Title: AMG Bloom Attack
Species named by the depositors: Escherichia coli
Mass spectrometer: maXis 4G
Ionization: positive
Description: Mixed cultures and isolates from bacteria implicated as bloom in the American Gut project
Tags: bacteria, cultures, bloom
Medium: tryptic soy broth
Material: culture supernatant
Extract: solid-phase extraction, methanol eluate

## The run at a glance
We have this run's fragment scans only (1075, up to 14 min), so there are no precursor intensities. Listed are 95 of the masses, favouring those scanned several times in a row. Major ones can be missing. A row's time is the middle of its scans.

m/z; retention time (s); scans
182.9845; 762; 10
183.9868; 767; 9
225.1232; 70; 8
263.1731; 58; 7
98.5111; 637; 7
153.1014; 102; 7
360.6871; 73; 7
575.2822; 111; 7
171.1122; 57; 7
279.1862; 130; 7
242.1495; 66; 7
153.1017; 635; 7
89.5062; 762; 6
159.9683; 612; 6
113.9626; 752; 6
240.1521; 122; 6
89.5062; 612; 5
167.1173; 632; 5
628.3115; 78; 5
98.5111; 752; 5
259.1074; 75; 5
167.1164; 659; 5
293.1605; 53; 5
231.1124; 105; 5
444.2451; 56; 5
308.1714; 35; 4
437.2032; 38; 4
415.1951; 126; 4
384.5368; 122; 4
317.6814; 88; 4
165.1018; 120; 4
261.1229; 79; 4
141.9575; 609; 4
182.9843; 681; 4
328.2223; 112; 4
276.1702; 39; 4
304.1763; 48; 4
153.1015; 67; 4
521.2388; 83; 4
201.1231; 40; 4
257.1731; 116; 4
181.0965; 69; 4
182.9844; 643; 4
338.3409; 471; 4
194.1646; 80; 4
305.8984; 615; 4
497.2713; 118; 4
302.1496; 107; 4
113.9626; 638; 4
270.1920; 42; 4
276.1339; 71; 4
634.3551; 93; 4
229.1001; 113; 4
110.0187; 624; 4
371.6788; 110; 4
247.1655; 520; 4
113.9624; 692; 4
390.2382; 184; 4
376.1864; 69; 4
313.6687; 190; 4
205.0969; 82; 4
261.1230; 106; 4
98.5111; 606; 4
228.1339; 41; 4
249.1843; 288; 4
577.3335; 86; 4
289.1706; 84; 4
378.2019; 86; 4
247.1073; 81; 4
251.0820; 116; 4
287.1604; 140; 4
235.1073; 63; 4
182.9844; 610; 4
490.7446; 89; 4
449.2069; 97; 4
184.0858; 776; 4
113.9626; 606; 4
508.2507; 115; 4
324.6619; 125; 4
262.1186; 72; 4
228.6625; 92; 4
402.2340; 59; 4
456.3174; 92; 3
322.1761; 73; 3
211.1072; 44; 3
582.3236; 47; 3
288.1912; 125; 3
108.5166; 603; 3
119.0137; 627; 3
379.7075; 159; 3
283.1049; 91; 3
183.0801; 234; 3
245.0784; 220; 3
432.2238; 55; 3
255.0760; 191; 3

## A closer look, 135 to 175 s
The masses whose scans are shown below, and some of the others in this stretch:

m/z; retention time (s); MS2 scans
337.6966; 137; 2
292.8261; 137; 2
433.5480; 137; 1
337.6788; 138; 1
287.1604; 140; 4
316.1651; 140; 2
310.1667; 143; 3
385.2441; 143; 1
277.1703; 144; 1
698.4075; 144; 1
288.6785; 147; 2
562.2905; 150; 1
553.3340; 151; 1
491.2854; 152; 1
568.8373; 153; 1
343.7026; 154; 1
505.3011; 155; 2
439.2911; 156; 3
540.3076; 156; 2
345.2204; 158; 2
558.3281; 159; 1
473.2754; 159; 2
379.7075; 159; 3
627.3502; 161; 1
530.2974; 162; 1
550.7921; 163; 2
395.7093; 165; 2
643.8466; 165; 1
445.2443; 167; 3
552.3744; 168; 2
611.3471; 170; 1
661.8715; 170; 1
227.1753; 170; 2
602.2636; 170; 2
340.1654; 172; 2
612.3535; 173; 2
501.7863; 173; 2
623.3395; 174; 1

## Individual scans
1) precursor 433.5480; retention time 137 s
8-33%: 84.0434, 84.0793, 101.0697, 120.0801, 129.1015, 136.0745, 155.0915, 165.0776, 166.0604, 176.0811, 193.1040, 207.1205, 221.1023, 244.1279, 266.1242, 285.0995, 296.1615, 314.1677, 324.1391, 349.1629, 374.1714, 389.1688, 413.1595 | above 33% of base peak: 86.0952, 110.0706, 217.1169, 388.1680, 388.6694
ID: Small ions: 101.0697 C4H9N2O+, 86.0952 C5H12N+, 84.0793 C5H10N+.

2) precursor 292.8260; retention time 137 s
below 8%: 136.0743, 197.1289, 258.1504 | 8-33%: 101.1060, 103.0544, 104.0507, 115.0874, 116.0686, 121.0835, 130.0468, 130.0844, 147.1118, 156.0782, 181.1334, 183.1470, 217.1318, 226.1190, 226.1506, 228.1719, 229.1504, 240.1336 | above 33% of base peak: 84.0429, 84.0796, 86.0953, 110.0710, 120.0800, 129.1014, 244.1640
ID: Small ions: 86.0953 C5H12N+, 84.0796 C5H10N+.

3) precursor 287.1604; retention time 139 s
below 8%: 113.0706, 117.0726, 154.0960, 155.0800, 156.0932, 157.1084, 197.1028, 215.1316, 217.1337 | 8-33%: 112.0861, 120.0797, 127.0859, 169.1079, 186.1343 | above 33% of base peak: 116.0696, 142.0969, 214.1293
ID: Small ions: 116.0696 C5H10NO2+. Ranked ion formulas (unconfirmed): C13H23N2O5+ 0.32.

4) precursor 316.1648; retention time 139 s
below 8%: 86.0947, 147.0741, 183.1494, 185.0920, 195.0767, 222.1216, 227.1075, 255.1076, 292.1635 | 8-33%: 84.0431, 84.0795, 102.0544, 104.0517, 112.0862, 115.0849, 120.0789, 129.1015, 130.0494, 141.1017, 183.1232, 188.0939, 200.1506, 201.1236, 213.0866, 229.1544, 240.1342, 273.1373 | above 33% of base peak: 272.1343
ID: Best ion formula, uncertain: C17H22N3O3+. This ion alone may not settle the call.

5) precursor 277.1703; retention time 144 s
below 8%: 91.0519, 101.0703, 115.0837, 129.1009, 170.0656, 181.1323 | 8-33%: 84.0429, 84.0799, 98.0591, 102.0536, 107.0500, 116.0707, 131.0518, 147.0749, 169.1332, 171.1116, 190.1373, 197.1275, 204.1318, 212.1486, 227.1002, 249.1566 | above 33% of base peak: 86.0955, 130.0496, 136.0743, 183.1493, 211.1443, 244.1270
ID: Small ions: 116.0707 C5H10NO2+, 102.0536 C4H8NO2+, 101.0703 C4H9N2O+, 86.0955 C5H12N+, 84.0799 C5H10N+.

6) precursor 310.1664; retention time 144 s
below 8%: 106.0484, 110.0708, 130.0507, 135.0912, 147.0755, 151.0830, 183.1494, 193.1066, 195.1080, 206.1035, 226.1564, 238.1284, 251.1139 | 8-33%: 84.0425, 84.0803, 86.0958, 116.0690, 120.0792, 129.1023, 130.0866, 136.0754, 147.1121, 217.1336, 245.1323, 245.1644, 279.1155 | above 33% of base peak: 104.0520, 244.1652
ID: Best ion formula, uncertain: C16H24NO5+. May be an in-source fragment.

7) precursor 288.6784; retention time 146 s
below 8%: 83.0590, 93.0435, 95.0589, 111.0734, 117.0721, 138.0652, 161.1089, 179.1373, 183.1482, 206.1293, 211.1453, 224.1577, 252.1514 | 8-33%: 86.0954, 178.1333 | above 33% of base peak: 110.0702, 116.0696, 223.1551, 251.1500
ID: Small ions: 86.0954 C5H12N+.

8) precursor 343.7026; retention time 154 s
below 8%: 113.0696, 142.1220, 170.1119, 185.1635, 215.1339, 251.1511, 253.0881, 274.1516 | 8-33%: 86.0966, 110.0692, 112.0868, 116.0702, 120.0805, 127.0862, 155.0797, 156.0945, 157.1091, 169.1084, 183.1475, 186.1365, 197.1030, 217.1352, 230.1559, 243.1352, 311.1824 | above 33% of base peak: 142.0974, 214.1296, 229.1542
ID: Small ions: 116.0702 C5H10NO2+, 86.0966 C5H12N+.

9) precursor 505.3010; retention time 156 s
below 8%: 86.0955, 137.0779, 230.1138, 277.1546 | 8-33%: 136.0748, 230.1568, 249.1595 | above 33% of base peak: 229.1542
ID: Tentatively CCC(C)C(NC(=O)C1CCCN1C(=O)C(NC(=O)C(N)Cc1ccc(O)cc1)C(C)CC)C(=O)O or a related isomer (C26H40N4O6, [M+H]+). Estimated probability 0.53.
Peaks: 86.0955: C5H12N+; 136.0748: C8H10NO+; 229.1542: C11H21N2O3+; 230.1138: C9H16N3O4+; 249.1595: C14H21N2O2+
Possible structures for C26H40N4O6 [M+H]+ (probability): CCC(C)C(NC(=O)C1CCCN1C(=O)C(NC(=O)C(N)Cc1ccc(O)cc1)C(C)CC)C(=O)O 38%; CCC(C)C(NC(=O)C1CCCN1C(=O)C(CC(C)C)NC(=O)C(N)Cc1ccc(O)cc1)C(=O)O (in silico) 3%; CCC(C)C(NC(=O)C(N)Cc1ccc(O)cc1)C(=O)N1CCCC1C(=O)NC(CC(C)C)C(=O)O (in silico) 3%; other 56%

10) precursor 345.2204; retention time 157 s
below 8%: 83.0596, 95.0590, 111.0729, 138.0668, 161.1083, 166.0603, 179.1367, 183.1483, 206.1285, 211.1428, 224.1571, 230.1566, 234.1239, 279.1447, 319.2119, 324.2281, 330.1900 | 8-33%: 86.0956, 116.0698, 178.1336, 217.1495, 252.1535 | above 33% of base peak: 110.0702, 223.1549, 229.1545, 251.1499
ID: Probably not a sample metabolite as such: magnesium adduct ion, MgC13H34N2O5Na+. Estimated probability 0.51.

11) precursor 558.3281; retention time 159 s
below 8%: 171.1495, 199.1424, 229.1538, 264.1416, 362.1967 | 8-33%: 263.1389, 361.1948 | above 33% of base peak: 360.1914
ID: Likely CC(C)C(N)C(=O)NC(C(=O)N1CCCC1C(=O)N1CCCC1C(=O)NC(Cc1ccccc1)C(=O)O)C(C)C or a close isomer (C29H43N5O6, [M+H]+). Estimated probability 0.78.
Peaks: 263.1389: C14H19N2O3+; 360.1914: C19H26N3O4+

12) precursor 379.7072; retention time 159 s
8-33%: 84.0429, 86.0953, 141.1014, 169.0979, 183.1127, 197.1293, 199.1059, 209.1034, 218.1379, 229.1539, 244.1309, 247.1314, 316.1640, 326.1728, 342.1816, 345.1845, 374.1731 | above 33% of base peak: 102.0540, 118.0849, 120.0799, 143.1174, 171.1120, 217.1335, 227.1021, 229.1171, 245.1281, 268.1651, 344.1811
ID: Small ions: 118.0849 C5H12NO2+, 102.0540 C4H8NO2+, 86.0953 C5H12N+.

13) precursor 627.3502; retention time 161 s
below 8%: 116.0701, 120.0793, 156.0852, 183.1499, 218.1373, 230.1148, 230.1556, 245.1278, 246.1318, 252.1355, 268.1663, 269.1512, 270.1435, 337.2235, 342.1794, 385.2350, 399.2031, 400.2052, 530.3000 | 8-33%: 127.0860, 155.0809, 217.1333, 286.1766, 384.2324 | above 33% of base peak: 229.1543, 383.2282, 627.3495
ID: Likely Isoleucine, L-prolyl-phenylalanyl-prolylglycyl-prolyl-, CCC(C)C(NC(=O)C1CCCN1C(=O)CNC(=O)C1CCCN1C(=O)C(Cc1ccccc1)NC(=O)C1CCCN1)C(=O)O or a close isomer (C32H46N6O7, [M+H]+). Estimated probability 0.71. Likely class: Polypeptides.
Peaks: 116.0701: C5H10NO2+; 120.0793: C8H10N+; 127.0860: C6H11N2O+; 155.0809: C7H11N2O2+; 183.1499: C10H19N2O+; 217.1333: C13H17N2O+; 229.1543: C11H21N2O3+; 245.1278: C14H17N2O2+; 270.1435: C12H20N3O4+; 399.2031: C21H27N4O4+; 530.3000: C27H40N5O6+; 627.3495: C32H47N6O7+ precursor

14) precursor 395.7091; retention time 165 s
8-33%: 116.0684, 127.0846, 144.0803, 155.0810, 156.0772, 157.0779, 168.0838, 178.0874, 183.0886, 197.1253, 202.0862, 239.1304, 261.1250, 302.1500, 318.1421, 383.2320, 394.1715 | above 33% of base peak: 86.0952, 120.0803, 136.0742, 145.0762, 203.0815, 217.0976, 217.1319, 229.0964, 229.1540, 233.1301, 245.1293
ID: Small ions: 86.0952 C5H12N+.

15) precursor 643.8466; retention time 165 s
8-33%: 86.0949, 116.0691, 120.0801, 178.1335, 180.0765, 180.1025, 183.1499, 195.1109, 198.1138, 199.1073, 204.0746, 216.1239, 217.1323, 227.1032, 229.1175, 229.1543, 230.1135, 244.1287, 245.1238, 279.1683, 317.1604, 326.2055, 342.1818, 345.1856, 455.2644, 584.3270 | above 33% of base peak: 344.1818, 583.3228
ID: Small ions: 116.0691 C5H10NO2+, 86.0949 C5H12N+.

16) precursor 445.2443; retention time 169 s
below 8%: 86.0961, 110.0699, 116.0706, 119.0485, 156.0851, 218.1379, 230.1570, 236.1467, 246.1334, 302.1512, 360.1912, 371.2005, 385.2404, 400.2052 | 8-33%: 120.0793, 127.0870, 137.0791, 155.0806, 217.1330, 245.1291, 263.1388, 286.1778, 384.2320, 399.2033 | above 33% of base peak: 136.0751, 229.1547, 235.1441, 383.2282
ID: Precursor loses C2H6O to 399.2033. Small ions: 116.0706 C5H10NO2+, 86.0961 C5H12N+.

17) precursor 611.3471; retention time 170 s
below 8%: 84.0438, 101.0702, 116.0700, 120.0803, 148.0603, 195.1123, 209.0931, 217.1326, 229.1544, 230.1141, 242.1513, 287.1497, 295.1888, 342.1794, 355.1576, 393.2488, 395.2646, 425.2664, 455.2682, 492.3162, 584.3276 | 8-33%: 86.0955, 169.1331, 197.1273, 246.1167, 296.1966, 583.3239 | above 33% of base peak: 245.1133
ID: Small ions: 101.0702 C4H9N2O+, 86.0955 C5H12N+.

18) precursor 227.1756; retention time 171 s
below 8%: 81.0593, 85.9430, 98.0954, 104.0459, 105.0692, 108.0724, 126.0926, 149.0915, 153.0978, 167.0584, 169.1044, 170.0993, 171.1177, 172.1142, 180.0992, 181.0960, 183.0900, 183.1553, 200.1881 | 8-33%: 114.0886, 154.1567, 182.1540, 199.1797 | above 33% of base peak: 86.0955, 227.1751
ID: Likely formula C12H22N2O2 ([M+H]+, ion C12H23N2O2+). A better scan would help confirm this. Estimated probability 0.71.
Peaks: 86.0955: C5H12N+; 105.0692: C8H9+; 126.0926: C7H12NO+; 182.1540: C11H20NO+; 199.1797: C11H23N2O+; 227.1751: C12H23N2O2+ precursor
Possible structures for C12H22N2O2 [M+H]+ (probability): Cyclo(L-leucyl-leucyl), CC(C)CC1NC(=O)C(CC(C)C)NC1=O 40%; Cyclo-(Leu-Ile), CCC(C)C1N=C(O)C(CC(C)C)N=C1O 9%; cyclo(L-isoleucyl-isoleucyl), CCC(C)C1NC(=O)C(C(C)CC)NC1=O 5%; other 46%

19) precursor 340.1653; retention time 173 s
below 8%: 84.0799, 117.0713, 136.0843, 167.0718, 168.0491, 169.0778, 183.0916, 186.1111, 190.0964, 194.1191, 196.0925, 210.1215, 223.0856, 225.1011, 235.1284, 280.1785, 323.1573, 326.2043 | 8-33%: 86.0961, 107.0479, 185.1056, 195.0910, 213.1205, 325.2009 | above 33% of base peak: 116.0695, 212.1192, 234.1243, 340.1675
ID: Likely formula C19H21N3O3 ([M+H]+, ion C19H22N3O3+). A better scan would help confirm this. Estimated probability 0.76.
Peaks: 84.0799: C5H10N+; 86.0961: C5H12N+; 107.0479: C7H7O+; 116.0695: C5H10NO2+; 183.0916: C12H11N2+; 185.1056: C12H13N2+; 190.0964: C10H12N3O+; 194.1191: C11H16NO2+; 195.0910: C13H11N2+; 210.1215: C10H16N3O2+; 223.0856: C14H11N2O+; 234.1243: C12H16N3O2+; 340.1675: C19H22N3O3+ precursor

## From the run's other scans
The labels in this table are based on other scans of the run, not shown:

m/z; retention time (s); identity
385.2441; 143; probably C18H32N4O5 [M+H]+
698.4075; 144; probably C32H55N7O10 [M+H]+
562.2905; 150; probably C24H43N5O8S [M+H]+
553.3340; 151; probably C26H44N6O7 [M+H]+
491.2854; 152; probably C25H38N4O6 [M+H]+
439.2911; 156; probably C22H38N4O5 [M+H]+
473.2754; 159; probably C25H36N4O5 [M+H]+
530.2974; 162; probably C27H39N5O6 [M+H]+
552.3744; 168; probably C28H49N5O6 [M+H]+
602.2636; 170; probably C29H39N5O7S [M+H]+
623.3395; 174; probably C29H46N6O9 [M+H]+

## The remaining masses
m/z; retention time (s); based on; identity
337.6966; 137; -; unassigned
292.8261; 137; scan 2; unassigned
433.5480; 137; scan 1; unassigned
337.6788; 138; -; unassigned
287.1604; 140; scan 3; unassigned
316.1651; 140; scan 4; tentatively C17H22N3O3+
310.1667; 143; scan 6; tentatively C16H24NO5+
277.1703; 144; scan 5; unassigned
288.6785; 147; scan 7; unassigned
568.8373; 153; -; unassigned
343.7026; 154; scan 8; unassigned
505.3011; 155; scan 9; tentatively CCC(C)C(NC(=O)C1CCCN1C(=O)C(NC(=O)C(N)Cc1ccc(O)cc1)C(C)CC)C(=O)O or an isomer, C26H40N4O6 [M+H]+
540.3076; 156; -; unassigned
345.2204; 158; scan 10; probably a magnesium adduct ion
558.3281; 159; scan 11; likely CC(C)C(N)C(=O)NC(C(=O)N1CCCC1C(=O)N1CCCC1C(=O)NC(Cc1ccccc1)C(=O)O)C(C)C or an isomer, C29H43N5O6 [M+H]+
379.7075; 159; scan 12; unassigned
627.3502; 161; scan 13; likely Isoleucine, L-prolyl-phenylalanyl-prolylglycyl-prolyl- or an isomer, C32H46N6O7 [M+H]+
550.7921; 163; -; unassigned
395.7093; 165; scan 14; unassigned
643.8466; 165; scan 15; unassigned
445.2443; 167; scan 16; unassigned
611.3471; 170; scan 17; unassigned
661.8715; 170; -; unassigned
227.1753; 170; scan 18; probably C12H22N2O2 [M+H]+
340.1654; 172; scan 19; probably C19H21N3O3 [M+H]+
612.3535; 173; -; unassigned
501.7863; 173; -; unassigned